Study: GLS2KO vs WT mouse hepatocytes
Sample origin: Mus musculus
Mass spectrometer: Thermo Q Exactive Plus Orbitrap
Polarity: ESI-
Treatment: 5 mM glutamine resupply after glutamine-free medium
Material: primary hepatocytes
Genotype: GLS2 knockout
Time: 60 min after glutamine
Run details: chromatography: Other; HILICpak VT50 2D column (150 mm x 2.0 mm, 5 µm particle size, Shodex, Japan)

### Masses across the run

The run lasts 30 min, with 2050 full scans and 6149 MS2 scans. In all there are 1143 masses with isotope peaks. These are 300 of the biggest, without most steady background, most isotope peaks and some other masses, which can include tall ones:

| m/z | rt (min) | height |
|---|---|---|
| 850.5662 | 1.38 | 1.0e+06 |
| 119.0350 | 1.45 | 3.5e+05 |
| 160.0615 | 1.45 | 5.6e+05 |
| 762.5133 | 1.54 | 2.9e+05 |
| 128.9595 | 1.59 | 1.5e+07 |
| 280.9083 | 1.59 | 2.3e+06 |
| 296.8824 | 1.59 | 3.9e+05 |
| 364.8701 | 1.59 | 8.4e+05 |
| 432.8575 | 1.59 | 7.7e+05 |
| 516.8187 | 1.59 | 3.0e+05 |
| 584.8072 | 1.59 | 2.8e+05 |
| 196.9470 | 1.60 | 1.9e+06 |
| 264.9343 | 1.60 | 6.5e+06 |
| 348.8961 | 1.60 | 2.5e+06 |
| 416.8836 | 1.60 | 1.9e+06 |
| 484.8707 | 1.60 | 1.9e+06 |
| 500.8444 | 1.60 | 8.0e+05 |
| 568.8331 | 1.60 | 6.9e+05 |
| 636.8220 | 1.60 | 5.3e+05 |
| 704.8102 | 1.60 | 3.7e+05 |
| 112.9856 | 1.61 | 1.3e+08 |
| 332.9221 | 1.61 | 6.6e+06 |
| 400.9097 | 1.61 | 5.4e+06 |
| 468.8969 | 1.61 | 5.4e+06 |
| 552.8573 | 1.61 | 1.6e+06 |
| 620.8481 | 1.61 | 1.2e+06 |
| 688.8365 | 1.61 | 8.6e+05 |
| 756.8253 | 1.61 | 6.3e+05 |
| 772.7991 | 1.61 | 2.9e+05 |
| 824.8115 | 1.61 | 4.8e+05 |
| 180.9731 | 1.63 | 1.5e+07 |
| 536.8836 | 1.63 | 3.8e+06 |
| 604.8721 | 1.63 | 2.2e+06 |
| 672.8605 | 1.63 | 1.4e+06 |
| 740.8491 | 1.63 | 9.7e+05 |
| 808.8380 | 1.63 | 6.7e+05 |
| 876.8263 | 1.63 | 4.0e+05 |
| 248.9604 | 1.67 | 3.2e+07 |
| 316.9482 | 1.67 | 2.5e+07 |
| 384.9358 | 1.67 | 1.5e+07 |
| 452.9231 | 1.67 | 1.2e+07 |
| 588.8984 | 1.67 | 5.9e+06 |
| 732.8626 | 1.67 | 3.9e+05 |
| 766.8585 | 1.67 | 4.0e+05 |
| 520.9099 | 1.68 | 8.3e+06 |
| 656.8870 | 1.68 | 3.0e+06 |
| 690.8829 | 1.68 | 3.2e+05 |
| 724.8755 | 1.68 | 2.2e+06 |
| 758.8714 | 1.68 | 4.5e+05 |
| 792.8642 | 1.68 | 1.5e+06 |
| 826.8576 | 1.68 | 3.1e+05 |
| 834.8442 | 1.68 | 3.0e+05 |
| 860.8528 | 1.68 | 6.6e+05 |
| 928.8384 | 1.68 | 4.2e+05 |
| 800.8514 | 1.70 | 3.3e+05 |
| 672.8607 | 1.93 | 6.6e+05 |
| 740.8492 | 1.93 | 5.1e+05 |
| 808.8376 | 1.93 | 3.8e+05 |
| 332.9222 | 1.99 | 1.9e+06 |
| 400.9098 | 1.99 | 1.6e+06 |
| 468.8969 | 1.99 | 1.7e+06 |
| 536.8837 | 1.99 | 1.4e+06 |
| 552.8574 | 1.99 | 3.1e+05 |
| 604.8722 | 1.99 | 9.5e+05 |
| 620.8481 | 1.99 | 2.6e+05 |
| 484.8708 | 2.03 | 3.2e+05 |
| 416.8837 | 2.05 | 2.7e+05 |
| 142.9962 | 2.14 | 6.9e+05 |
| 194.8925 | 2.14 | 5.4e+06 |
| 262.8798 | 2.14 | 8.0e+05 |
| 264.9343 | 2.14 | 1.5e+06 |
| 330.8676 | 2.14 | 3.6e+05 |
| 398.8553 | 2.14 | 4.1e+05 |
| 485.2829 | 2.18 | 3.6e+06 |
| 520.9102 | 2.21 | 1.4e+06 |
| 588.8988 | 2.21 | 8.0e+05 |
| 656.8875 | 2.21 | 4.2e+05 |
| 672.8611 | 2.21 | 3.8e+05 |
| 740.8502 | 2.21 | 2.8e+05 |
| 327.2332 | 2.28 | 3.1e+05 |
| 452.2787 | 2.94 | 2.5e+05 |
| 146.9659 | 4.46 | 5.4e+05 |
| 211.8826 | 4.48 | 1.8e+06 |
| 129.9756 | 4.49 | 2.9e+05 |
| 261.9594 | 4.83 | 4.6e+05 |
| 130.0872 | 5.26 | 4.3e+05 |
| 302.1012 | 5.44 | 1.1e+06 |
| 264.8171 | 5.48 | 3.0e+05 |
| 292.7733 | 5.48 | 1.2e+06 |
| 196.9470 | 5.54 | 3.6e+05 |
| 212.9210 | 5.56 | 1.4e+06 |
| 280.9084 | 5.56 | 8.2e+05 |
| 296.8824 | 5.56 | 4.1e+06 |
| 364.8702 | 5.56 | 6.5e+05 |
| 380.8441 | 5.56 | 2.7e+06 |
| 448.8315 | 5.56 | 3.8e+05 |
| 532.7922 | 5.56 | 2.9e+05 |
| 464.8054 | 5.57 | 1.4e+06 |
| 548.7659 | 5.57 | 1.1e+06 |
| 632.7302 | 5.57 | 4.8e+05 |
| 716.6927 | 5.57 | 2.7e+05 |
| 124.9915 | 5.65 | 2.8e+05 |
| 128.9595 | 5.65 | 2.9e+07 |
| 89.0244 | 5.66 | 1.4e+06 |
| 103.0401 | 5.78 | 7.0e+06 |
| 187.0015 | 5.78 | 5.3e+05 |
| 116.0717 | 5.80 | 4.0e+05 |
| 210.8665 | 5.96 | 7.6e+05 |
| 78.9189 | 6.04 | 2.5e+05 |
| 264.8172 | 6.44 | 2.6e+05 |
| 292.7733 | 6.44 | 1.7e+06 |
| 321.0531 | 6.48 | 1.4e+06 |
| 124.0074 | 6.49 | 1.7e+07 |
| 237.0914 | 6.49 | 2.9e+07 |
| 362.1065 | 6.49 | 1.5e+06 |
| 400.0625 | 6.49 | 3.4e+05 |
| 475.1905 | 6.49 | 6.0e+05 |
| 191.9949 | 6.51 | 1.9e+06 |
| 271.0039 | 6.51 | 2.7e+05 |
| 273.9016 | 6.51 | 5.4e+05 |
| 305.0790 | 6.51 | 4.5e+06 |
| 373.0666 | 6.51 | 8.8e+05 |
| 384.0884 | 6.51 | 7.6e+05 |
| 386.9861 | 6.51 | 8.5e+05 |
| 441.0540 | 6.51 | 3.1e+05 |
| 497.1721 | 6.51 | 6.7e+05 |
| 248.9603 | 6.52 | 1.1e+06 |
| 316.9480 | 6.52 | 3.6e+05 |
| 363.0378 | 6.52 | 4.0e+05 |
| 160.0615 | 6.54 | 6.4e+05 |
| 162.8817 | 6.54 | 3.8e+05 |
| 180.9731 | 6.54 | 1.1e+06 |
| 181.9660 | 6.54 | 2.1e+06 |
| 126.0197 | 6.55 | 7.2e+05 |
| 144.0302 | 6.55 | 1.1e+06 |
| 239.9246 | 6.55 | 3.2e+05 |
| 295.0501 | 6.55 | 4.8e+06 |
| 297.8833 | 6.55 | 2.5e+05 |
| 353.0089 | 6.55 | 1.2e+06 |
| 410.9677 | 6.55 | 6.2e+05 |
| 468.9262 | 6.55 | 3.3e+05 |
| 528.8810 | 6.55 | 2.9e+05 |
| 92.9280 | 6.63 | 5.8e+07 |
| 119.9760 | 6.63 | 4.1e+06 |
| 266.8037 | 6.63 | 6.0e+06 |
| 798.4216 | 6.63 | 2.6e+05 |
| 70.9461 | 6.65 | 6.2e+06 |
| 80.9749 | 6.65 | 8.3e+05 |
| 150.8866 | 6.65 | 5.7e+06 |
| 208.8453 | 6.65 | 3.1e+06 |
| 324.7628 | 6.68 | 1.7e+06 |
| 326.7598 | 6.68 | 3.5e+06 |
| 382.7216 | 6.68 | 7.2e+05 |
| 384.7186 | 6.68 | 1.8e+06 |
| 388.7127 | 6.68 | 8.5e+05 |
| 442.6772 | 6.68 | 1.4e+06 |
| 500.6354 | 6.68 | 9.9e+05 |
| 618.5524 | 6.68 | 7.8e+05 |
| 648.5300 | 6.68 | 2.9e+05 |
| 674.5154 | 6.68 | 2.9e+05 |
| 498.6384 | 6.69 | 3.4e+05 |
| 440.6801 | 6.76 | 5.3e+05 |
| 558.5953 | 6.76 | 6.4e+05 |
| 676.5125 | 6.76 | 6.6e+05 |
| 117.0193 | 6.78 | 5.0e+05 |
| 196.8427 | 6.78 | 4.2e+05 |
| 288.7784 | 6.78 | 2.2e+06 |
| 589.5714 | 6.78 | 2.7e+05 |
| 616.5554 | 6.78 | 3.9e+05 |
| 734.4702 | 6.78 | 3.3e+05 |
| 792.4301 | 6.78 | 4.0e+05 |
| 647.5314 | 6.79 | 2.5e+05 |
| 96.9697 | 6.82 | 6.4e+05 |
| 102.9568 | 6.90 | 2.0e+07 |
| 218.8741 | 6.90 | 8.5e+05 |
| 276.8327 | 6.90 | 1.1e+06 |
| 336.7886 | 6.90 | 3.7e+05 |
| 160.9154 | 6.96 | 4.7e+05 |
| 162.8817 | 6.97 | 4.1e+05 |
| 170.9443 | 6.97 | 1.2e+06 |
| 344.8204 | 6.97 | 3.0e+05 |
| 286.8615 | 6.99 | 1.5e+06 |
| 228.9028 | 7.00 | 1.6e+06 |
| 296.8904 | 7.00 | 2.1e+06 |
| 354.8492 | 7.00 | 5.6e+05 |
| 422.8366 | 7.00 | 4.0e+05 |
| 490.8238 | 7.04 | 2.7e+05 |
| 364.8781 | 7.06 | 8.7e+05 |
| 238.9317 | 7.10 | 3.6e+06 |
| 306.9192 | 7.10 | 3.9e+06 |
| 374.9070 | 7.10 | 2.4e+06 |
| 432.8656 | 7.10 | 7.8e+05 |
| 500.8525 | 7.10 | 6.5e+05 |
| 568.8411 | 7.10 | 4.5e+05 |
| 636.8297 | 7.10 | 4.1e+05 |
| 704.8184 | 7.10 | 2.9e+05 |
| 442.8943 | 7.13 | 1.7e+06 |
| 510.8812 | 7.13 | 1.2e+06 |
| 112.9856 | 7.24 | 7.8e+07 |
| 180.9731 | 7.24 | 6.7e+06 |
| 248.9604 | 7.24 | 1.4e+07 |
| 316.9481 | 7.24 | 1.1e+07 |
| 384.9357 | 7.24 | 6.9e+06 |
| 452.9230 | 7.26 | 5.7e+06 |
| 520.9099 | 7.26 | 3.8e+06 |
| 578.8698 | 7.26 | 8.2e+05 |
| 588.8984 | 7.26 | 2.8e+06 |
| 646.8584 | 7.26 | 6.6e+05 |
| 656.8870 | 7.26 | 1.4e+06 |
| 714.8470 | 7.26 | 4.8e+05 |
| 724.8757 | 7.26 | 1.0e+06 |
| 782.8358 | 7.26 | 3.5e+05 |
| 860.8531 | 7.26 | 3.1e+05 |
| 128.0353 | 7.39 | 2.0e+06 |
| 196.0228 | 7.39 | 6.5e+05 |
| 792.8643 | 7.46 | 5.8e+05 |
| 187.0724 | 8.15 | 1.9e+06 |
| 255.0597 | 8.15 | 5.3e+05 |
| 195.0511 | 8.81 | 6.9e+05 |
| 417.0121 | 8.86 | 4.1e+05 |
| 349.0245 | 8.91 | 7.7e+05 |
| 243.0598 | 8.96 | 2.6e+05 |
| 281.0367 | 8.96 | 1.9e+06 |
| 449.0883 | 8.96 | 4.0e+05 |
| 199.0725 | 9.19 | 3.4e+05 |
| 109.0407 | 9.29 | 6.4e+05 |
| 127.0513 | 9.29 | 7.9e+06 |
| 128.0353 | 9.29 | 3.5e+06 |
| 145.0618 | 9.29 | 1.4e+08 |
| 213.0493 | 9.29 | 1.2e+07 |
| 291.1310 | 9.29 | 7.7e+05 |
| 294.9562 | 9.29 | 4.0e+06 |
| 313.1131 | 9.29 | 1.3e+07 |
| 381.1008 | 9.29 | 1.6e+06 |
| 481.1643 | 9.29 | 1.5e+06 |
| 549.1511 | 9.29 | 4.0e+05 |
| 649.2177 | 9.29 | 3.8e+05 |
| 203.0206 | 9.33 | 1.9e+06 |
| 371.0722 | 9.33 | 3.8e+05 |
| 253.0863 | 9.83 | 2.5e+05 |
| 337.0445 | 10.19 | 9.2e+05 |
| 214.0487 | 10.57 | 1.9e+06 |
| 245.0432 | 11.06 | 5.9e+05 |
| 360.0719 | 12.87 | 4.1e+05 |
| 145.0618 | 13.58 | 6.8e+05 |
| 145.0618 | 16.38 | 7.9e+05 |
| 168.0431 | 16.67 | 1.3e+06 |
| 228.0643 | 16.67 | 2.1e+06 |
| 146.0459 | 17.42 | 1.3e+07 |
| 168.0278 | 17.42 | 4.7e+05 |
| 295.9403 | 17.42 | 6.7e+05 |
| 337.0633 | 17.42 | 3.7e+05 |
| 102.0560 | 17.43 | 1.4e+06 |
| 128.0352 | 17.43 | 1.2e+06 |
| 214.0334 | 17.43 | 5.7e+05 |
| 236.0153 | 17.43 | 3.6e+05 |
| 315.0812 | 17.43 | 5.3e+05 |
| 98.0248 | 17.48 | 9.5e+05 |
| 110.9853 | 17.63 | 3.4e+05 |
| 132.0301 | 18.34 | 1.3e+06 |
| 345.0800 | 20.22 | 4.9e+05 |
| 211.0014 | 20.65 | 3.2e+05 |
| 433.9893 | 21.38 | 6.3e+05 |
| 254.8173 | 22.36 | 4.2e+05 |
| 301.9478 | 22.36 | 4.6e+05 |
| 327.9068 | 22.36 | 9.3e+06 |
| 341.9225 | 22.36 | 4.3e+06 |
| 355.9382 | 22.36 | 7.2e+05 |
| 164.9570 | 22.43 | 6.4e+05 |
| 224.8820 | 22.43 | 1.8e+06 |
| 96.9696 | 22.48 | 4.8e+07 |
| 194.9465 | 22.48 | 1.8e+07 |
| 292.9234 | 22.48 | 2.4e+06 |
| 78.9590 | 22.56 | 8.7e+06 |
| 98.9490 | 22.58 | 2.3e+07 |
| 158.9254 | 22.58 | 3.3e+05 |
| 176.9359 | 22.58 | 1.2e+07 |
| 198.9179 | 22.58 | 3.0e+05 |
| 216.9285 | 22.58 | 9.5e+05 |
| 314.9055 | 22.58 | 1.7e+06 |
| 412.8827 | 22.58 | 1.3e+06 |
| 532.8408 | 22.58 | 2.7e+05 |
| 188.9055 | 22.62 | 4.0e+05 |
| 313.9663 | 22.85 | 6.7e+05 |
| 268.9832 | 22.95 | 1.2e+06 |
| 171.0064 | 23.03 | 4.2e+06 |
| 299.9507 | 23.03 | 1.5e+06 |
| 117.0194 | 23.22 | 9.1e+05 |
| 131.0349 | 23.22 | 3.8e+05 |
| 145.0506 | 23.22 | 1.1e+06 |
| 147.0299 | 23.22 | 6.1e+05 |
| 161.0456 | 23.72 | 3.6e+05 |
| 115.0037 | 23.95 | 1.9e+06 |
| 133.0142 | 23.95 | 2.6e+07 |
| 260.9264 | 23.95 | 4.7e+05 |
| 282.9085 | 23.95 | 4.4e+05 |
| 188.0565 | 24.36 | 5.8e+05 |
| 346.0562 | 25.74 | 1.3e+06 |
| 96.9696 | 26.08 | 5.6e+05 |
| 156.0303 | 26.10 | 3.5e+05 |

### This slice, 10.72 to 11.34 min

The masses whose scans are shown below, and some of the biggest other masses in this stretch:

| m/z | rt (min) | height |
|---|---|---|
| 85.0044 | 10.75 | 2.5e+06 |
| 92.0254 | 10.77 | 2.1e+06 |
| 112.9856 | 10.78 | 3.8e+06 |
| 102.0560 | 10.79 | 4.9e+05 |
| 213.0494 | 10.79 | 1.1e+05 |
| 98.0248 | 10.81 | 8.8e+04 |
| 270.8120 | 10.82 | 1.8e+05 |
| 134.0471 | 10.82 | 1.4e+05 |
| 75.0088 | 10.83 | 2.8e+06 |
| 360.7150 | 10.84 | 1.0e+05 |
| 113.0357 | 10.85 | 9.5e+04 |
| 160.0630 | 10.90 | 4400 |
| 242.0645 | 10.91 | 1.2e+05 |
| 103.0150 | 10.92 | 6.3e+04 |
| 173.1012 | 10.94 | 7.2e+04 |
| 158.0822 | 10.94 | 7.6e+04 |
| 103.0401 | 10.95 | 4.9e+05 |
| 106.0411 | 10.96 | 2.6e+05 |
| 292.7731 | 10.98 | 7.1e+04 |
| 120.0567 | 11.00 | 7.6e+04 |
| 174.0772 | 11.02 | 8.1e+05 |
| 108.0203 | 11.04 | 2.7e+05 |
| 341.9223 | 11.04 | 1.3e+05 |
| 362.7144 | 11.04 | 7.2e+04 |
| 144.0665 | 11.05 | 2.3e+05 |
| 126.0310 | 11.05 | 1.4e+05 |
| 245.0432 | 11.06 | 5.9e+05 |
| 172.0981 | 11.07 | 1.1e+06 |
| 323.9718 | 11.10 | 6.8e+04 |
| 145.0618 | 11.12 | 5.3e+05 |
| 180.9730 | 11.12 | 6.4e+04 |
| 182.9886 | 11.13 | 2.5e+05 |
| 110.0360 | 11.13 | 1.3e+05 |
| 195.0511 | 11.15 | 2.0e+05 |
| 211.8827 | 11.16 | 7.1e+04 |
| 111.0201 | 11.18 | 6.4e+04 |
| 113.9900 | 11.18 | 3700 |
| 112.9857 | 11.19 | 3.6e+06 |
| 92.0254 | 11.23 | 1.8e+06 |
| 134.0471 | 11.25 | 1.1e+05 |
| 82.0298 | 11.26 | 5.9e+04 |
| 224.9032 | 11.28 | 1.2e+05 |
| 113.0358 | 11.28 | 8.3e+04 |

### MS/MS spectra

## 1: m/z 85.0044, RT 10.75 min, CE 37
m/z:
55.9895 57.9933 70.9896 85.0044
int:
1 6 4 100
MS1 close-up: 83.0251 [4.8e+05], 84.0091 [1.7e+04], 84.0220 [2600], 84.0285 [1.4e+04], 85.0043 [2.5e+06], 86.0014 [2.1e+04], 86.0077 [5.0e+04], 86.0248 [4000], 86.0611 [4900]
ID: C2HN2O2-; most likely C2H2N2O2 as [M-H]-. No structure assigned. Confidence 0.94.
Peaks:
  85.0044: precursor
  57.9933: CNO2-

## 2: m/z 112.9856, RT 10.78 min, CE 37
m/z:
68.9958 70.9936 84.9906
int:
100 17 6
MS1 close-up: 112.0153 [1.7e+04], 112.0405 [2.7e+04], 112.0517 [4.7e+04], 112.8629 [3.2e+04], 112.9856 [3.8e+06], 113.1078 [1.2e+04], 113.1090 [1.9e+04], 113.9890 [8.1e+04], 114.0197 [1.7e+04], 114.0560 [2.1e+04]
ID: The ion is C2F3O2-. May be an in-source fragment. Confidence 1.00.
Peaks:
  84.9906: CF3O-
  68.9958: CF3-

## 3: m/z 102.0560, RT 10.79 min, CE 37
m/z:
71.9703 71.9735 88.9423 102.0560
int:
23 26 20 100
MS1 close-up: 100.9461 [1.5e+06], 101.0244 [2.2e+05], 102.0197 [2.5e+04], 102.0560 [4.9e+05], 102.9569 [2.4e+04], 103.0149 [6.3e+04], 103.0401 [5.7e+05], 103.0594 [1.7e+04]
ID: The ion is C4H8NO2-.

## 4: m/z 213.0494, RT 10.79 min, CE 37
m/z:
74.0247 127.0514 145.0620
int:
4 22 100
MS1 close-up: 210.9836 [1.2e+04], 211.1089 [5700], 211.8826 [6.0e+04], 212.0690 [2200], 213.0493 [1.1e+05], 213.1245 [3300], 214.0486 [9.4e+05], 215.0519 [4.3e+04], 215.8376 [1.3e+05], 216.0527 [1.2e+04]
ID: No confident match or formula.

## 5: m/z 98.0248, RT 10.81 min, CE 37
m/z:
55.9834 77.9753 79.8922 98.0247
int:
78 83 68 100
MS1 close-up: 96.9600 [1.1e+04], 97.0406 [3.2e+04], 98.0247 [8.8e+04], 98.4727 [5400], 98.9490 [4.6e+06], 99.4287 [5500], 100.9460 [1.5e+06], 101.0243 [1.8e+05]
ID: C4H4NO2-; most likely C4H5NO2 as [M-H]-. No structure assigned. Some main peaks are unassigned, so the spectrum may be mixed.

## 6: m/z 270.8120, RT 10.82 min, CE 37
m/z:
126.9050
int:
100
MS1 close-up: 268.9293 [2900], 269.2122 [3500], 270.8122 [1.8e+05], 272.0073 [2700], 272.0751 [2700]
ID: Reads as inorganic or metal-containing ion. Confidence 0.65.

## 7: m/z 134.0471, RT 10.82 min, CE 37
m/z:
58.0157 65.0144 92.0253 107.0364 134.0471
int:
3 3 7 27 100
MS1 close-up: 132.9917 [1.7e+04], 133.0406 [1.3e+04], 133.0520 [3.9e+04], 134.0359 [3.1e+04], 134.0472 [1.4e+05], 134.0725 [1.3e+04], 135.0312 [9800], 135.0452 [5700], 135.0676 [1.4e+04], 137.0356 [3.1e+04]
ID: The ion is C5H4N5-. Confidence 1.00.
Peaks:
  134.0471: precursor
  107.0364: C4H3N4-
  92.0253: C4H2N3-
  65.0144: C3HN2-

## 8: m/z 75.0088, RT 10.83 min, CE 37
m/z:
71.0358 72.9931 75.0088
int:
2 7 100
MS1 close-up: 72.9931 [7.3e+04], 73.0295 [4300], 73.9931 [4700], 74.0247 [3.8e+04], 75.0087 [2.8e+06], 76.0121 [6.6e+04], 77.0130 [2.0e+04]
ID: C2H3O3-; most likely C2H4O3 as [M-H]-. No structure assigned.

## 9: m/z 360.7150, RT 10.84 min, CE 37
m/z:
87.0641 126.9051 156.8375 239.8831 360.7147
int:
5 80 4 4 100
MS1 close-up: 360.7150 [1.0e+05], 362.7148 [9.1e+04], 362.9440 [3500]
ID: Reads as inorganic or metal-containing ion. Confidence 0.65.

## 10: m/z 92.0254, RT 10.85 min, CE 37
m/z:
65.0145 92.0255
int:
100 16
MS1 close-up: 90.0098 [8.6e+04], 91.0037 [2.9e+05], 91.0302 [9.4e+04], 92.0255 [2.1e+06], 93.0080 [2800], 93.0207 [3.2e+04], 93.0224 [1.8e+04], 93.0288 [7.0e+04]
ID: C4H2N3-; most likely C4H3N3 as [M-H]-. No structure assigned. Confidence 0.99.
Peaks:
  92.0255: precursor
  65.0145: C3HN2-
Structure candidates for C4H3N3 [M-H]-, most likely first:
  2-(aminomethylidene)propanedinitrile, N#CC(C#N)=CN, p=29%
  2-aminobut-2-enedinitrile, N#CC=C(N)C#N, p=5%
  1H-pyrazole-4-carbonitrile, N#Cc1cn[nH]c1, p=4%
  none of these, p=62%

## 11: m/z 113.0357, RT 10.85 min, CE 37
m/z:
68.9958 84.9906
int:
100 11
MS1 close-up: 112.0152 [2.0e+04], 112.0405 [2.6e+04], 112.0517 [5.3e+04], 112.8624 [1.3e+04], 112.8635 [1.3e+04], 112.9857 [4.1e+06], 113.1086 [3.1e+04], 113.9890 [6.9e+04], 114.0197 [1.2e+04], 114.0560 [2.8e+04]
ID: C4H5N2O2-; most likely C4H6N2O2 as [M-H]-. No structure assigned. Some main peaks are unassigned, so the spectrum may be mixed. The spectrum may be mixed.

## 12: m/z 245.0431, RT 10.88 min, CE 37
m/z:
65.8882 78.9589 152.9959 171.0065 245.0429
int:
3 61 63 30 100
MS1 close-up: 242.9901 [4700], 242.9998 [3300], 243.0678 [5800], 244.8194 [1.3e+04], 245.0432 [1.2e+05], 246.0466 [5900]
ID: The ion is C6H14O8P-. Confidence 1.00.
Peaks:
  245.0429: precursor
  171.0065: C3H8O6P-
  152.9959: C3H6O5P-
  78.9589: O3P-

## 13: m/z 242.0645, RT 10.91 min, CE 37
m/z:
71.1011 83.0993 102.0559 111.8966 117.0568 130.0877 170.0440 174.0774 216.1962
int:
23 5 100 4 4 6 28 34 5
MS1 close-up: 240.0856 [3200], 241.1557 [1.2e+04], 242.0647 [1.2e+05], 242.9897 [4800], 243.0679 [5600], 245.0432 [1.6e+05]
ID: No confident match or formula.

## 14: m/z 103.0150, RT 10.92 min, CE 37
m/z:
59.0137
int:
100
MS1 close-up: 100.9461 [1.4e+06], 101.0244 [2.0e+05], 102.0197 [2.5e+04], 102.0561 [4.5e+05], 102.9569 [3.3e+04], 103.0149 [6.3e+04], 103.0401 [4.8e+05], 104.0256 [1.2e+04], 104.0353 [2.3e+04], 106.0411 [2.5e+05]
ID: C2H3N2O3-; most likely C2H4N2O3 as [M-H]-. No structure assigned. The spectrum may be mixed.

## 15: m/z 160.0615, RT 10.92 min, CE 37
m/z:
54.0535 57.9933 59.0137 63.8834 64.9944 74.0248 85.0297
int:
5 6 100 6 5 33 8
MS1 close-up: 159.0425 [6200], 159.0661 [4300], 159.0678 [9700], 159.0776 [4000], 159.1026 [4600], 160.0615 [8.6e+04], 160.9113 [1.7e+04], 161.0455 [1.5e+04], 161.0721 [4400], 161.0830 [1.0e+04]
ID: The ion is C6H10NO4-. Confidence 1.00.
Peaks:
  85.0297: C4H5O2-
  74.0248: C2H4NO2-
  59.0137: C2H3O2-
  57.9933: CNO2-

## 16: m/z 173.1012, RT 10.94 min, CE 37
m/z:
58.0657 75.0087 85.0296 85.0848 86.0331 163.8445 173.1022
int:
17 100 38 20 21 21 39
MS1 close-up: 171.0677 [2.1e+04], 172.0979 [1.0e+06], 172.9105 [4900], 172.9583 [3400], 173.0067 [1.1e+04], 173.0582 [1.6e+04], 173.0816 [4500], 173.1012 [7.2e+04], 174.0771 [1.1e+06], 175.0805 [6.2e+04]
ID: Unassigned.

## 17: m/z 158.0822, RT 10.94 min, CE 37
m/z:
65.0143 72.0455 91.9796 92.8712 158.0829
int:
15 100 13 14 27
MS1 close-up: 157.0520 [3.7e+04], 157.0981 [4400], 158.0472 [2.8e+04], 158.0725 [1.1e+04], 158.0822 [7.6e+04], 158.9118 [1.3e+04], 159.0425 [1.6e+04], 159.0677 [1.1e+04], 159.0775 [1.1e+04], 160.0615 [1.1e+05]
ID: C7H12NO3-; most likely C7H13NO3 as [M-H]-. No structure assigned. Confidence 0.80.
Peaks:
  158.0829: precursor
  72.0455: C3H6NO-

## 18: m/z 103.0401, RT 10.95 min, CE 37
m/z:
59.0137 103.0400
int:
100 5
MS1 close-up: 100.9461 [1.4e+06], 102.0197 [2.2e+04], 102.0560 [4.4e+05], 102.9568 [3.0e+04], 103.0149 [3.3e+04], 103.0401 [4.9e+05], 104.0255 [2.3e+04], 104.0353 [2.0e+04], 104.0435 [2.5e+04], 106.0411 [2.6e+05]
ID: The ion is C4H7O3-. Confidence 1.00.
Peaks:
  103.0400: precursor
  59.0137: C2H3O2-

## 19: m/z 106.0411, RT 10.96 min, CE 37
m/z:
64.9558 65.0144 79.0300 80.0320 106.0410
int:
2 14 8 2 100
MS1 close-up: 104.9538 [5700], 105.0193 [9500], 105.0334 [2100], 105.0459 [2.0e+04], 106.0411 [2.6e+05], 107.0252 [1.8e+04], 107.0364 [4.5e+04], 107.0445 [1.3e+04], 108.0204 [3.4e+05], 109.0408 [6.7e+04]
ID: C5H4N3-; most likely C5H5N3 as [M-H]-. No structure assigned. Confidence 0.95.
Peaks:
  106.0410: precursor
  79.0300: C4H3N2-
  65.0144: C3HN2-

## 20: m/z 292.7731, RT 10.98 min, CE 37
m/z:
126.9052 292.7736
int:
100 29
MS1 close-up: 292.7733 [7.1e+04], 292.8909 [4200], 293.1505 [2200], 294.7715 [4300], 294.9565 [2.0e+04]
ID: Reads as inorganic or metal-containing ion. Confidence 0.65.

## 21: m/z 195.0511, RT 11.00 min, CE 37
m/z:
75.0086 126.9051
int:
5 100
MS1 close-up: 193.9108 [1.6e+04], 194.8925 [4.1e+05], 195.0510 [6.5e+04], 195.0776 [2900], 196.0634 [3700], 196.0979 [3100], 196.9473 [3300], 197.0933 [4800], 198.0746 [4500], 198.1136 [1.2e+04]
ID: The ion is C6H11O7-. Some main peaks are unassigned, so the spectrum may be mixed. The spectrum may be mixed.

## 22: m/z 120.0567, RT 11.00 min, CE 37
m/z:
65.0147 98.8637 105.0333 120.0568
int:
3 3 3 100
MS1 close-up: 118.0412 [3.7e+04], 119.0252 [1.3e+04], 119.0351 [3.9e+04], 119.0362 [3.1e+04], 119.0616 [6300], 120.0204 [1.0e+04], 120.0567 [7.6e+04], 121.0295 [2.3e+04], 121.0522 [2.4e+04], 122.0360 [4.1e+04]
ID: C6H6N3-; most likely C6H7N3 as [M-H]-. No structure assigned. Confidence 0.93.
Peaks:
  120.0568: precursor
  105.0333: C5H3N3-•
  65.0147: C3HN2-
Structure candidates for C6H7N3 [M-H]-, most likely first:
  2-(dimethylaminomethylidene)propanedinitrile, CN(C)C=C(C#N)C#N, p=7%
  4-ethyl-1H-pyrazole-5-carbonitrile, CCc1cn[nH]c1C#N, p=4%
  5-ethyl-1H-imidazole-4-carbonitrile, CCc1[nH]cnc1C#N, p=4%
  none of these, p=85%

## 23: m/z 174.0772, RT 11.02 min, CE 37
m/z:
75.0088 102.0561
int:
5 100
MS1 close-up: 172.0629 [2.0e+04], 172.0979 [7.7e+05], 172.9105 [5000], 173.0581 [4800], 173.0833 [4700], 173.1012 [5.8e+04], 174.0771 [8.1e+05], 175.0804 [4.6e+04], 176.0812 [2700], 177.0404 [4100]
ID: C7H12NO4-; most likely C7H13NO4 as [M-H]-. No structure assigned. Confidence 0.98. Class: Carboxylic acids and derivatives.
Peaks:
  102.0561: C4H8NO2-
  75.0088: C2H3O3-

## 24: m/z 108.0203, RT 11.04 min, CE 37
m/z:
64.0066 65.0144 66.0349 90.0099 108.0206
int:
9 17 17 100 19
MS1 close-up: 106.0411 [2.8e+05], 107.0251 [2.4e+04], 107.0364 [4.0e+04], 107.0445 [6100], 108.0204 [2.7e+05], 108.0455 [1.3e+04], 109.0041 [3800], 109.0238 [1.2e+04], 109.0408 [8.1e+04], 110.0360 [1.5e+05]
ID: C4H2N3O-; most likely C4H3N3O as [M-H]-. No structure assigned. Confidence 0.98.
Peaks:
  108.0206: precursor
  90.0099: C4N3-
  65.0144: C3HN2-
Structure candidates for C4H3N3O [M-H]-, most likely first:
  2-[amino(hydroxy)methylidene]propanedinitrile, N#CC(C#N)=C(N)O, p=20%
  N#CCC(C#N)=NO (in silico), p=11%
  2-[(hydroxyamino)methylidene]propanedinitrile, N#CC(C#N)=CNO, p=7%
  none of these, p=62%

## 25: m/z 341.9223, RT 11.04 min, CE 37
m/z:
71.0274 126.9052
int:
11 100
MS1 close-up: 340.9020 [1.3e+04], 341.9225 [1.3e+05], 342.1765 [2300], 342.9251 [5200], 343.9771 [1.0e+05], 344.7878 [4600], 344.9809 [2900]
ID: Reads as inorganic or metal-containing ion. Confidence 0.65.

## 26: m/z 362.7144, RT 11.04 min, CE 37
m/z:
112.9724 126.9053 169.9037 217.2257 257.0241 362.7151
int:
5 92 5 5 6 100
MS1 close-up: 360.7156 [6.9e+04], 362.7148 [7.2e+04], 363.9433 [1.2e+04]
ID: Reads as inorganic or metal-containing ion. Confidence 0.65.

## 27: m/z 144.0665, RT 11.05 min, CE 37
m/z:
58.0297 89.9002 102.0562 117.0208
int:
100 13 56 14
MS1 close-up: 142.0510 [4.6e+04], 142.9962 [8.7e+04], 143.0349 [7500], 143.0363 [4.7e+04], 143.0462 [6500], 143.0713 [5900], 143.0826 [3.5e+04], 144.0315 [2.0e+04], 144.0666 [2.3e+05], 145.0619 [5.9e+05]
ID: C6H10NO3-; most likely C6H11NO3 as [M-H]-. No structure assigned. Confidence 1.00. Class: Carboxylic acids and derivatives.
Peaks:
  102.0562: C4H8NO2-
  58.0297: C2H4NO-
Structure candidates for C6H11NO3 [M-H]-, most likely first:
  4-acetamidobutanoate, CC(=O)NCCCC(=O)O, p=31%
  3-acetamidobutanoic acid, CC(=O)NC(C)CC(=O)O, p=12%
  2-acetamidobutanoic acid, CCC(NC(C)=O)C(=O)O, p=6%
  none of these, p=51%

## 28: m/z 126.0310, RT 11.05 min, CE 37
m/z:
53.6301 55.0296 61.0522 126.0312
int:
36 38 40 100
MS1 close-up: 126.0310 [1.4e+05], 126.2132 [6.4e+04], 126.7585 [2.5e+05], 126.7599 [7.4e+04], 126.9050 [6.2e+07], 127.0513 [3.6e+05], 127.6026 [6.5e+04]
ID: Ion formula probably C4H4N3O2-. Another ion of the same compound would help confirm this. The spectrum may be mixed.

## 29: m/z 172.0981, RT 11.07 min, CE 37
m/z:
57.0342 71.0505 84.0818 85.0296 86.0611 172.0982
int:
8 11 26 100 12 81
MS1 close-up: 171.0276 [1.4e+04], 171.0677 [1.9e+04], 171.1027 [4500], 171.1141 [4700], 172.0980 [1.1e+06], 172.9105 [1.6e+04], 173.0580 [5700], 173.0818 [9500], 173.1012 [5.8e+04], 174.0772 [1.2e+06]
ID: C8H14NO3-; most likely C8H15NO3 as [M-H]-. No structure assigned. Confidence 0.99.
Peaks:
  172.0982: precursor
  86.0611: C4H8NO-
  85.0296: C4H5O2-
  84.0818: C5H10N-
  71.0505: C4H7O-
  57.0342: C3H5O-
Structure candidates for C8H15NO3 [M-H]-, most likely first:
  CC(C)(C(=O)O)N1CCOCC1, p=33%
  none of these, p=67%

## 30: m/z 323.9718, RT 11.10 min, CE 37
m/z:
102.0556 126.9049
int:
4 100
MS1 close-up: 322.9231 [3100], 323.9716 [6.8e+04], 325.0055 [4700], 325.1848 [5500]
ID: Reads as inorganic or metal-containing ion. Confidence 0.65.

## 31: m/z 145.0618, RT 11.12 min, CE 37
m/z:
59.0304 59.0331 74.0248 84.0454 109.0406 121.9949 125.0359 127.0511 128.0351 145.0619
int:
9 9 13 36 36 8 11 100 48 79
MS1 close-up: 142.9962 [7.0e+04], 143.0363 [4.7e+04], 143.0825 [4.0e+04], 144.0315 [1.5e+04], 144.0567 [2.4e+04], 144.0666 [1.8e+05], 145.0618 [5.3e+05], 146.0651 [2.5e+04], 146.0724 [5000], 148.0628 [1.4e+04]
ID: Putatively Glutamine (C5H10N2O3, [M-H]-): C(=O)(O)C(N)CCC(=N)O Ambiguous: Ala-gly (CC(N)C(=O)NCC(=O)O) fits too.
Peaks:
  145.0619: precursor
  128.0351: C5H6NO3-
  127.0511: C5H7N2O2-
  109.0406: C5H5N2O-
  84.0454: C4H6NO-
  74.0248: C2H4NO2-

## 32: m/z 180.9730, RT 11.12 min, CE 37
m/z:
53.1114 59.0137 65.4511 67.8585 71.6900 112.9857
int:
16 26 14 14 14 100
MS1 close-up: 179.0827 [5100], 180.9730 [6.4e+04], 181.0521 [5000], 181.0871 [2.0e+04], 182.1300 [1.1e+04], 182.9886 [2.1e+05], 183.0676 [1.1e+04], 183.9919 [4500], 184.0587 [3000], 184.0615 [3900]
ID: Likely salt cluster ion: C3HO4F3Na-. Confidence 0.97.

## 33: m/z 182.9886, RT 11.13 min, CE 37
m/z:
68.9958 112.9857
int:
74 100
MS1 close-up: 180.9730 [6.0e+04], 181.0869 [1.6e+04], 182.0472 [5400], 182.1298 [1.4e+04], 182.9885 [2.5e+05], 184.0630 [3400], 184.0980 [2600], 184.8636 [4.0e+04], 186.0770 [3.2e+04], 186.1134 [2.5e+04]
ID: The ion is C3HF6O2-. Confidence 0.99.
Peaks:
  112.9857: C2F3O2-
  68.9958: CF3-

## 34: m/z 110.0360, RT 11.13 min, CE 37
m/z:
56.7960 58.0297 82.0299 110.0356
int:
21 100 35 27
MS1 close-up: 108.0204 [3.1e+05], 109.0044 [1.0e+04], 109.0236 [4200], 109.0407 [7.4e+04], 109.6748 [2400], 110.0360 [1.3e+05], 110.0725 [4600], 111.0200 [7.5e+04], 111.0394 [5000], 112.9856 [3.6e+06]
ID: C4H4N3O-; most likely C4H5N3O as [M-H]-. No structure assigned.

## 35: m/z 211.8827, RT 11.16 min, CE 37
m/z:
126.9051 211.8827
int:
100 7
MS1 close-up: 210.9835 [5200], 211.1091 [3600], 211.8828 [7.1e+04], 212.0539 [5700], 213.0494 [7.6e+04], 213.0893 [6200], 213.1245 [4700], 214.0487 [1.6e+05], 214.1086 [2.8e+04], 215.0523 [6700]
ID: Reads as inorganic or metal-containing ion. Confidence 0.65.

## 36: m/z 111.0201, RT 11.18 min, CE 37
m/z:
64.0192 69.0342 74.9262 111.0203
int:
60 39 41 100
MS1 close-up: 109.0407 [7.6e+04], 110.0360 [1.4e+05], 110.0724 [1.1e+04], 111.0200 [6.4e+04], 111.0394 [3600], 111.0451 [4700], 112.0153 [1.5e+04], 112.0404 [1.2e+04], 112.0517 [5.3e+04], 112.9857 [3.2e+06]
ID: The ion is C4H3N2O2-.

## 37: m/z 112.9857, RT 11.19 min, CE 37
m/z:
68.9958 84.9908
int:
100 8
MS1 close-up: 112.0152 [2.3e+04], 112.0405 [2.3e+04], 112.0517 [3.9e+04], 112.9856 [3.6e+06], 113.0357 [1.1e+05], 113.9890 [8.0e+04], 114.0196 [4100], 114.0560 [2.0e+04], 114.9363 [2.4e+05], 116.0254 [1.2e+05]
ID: The ion is C2F3O2-. May be an in-source fragment. Confidence 0.96.
Peaks:
  84.9908: CF3O-
  68.9958: CF3-

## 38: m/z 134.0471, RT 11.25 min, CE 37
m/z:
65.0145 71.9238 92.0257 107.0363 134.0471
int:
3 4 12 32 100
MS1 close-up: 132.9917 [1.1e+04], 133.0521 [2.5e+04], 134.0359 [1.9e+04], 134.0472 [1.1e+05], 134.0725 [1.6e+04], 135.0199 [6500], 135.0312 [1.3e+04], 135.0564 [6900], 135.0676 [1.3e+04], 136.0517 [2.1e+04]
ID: The ion is C5H4N5-. Confidence 1.00.
Peaks:
  134.0471: precursor
  107.0363: C4H3N4-
  92.0257: C4H2N3-
  65.0145: C3HN2-

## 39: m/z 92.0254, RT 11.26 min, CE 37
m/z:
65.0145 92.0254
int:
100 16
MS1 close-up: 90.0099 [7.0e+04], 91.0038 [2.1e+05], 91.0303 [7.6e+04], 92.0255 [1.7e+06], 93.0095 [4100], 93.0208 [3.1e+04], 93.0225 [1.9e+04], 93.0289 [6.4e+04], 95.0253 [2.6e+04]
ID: C4H2N3-; most likely C4H3N3 as [M-H]-. No structure assigned. Confidence 0.93.
Peaks:
  92.0254: precursor
  65.0145: C3HN2-
Structure candidates for C4H3N3 [M-H]-, most likely first:
  2-(aminomethylidene)propanedinitrile, N#CC(C#N)=CN, p=42%
  1H-pyrazole-3-carbonitrile, N#Cc1cc[nH]n1, p=8%
  1H-pyrazole-4-carbonitrile, N#Cc1cn[nH]c1, p=4%
  none of these, p=46%

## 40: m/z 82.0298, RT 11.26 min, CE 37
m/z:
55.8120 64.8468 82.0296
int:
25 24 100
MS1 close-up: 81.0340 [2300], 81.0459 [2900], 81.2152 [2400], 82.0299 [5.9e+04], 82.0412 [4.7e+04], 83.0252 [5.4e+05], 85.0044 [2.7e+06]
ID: The ion is C4H4NO-. May be an in-source fragment.

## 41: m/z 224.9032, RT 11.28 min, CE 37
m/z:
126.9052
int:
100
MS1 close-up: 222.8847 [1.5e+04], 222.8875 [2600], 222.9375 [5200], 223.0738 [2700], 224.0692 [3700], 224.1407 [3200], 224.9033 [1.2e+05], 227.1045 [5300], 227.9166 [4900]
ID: Reads as inorganic or metal-containing ion. Confidence 0.65.

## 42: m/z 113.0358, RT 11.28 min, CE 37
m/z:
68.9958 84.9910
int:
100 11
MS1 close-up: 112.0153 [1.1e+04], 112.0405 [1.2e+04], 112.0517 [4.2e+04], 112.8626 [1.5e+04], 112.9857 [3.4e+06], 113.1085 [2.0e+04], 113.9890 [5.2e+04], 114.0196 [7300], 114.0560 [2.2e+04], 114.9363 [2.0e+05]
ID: C4H5N2O2-; most likely C4H6N2O2 as [M-H]-. No structure assigned. Some main peaks are unassigned, so the spectrum may be mixed. The spectrum may be mixed.

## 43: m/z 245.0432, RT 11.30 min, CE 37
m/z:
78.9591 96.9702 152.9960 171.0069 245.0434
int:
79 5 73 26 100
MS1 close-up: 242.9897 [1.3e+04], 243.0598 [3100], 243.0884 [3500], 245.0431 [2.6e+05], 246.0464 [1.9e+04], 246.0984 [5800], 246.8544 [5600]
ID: The ion is C6H14O8P-. Confidence 1.00.
Peaks:
  245.0434: precursor
  171.0069: C3H8O6P-
  152.9960: C3H6O5P-
  96.9702: H2O4P-
  78.9591: O3P-

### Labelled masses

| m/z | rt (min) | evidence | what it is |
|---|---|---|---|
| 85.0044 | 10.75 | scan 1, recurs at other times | probably C2H2N2O2 [M-H]- (perhaps background, or a peak's tail) |
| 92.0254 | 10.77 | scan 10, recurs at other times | probably C4H3N3 [M-H]- (perhaps background, or a peak's tail) |
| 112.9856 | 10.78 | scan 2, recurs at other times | C2F3O2- (perhaps background, or a peak's tail) |
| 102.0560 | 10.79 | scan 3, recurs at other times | probably C4H8NO2- (perhaps background, or a peak's tail) |
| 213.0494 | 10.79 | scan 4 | no label |
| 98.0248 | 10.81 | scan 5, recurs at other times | probably C4H5NO2 [M-H]- (the spectrum may be mixed) (perhaps background, or a peak's tail) |
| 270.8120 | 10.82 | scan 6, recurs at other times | probably an inorganic or metal-containing ion (perhaps background, or a peak's tail) |
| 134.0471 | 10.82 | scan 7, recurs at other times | C5H4N5- (perhaps background, or a peak's tail) |
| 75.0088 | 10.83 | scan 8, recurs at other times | probably C2H4O3 [M-H]- (perhaps background, or a peak's tail) |
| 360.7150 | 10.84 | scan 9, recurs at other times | probably an inorganic or metal-containing ion (perhaps background, or a peak's tail) |
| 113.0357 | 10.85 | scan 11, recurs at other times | probably C4H6N2O2 [M-H]- (the spectrum may be mixed) (perhaps background, or a peak's tail) |
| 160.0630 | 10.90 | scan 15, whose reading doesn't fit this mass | no label |
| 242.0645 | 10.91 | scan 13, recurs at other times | no label (perhaps background, or a peak's tail) |
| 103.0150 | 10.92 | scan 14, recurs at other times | probably C2H4N2O3 [M-H]- (the spectrum may be mixed) (perhaps background, or a peak's tail) |
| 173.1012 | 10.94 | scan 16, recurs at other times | no label (perhaps background, or a peak's tail) |
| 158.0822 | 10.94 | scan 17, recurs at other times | probably C7H13NO3 [M-H]- (perhaps background, or a peak's tail) |
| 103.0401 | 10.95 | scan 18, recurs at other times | C4H7O3- (perhaps background, or a peak's tail) |
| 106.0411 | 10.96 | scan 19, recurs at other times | probably C5H5N3 [M-H]- (perhaps background, or a peak's tail) |
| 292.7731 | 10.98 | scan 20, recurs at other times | probably an inorganic or metal-containing ion (perhaps background, or a peak's tail) |
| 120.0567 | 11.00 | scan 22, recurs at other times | probably C6H7N3 [M-H]- (perhaps background, or a peak's tail) |
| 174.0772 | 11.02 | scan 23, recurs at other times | probably C7H13NO4 [M-H]- (perhaps background, or a peak's tail) |
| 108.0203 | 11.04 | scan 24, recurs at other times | probably C4H3N3O [M-H]- (perhaps background, or a peak's tail) |
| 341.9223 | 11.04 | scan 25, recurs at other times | probably an inorganic or metal-containing ion (perhaps background, or a peak's tail) |
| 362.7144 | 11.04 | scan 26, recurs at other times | probably an inorganic or metal-containing ion (perhaps background, or a peak's tail) |
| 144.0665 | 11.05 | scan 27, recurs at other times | probably C6H11NO3 [M-H]- (perhaps background, or a peak's tail) |
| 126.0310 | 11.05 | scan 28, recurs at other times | tentatively C4H4N3O2- (the spectrum may be mixed) (perhaps background, or a peak's tail) |
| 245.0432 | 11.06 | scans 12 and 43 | C6H14O8P- |
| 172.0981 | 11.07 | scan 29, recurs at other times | probably C8H15NO3 [M-H]- (perhaps background, or a peak's tail) |
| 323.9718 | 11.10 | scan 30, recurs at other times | probably an inorganic or metal-containing ion (perhaps background, or a peak's tail) |
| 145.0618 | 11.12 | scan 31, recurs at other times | putatively Glutamine or an isomer, C5H10N2O3 [M-H]- (perhaps background, or a peak's tail) |
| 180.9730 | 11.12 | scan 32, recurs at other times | probably a salt cluster ion (perhaps background, or a peak's tail) |
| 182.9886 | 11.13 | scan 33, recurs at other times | C3HF6O2- (perhaps background, or a peak's tail) |
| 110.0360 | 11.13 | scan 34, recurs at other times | probably C4H5N3O [M-H]- (perhaps background, or a peak's tail) |
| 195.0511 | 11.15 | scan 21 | probably C6H11O7- (the spectrum may be mixed) |
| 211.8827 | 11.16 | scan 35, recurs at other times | probably an inorganic or metal-containing ion (perhaps background, or a peak's tail) |
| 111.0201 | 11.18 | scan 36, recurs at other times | probably C4H3N2O2- (perhaps background, or a peak's tail) |
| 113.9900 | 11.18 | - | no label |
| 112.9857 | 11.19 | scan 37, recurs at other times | C2F3O2- (perhaps background, or a peak's tail) |
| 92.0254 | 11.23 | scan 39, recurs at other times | probably C4H3N3 [M-H]- (perhaps background, or a peak's tail) |
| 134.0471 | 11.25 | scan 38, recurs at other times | C5H4N5- (perhaps background, or a peak's tail) |
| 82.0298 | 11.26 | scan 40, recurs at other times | probably C4H4NO- (perhaps background, or a peak's tail) |
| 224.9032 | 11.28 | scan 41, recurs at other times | probably an inorganic or metal-containing ion (perhaps background, or a peak's tail) |
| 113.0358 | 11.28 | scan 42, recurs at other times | probably C4H6N2O2 [M-H]- (the spectrum may be mixed) (perhaps background, or a peak's tail) |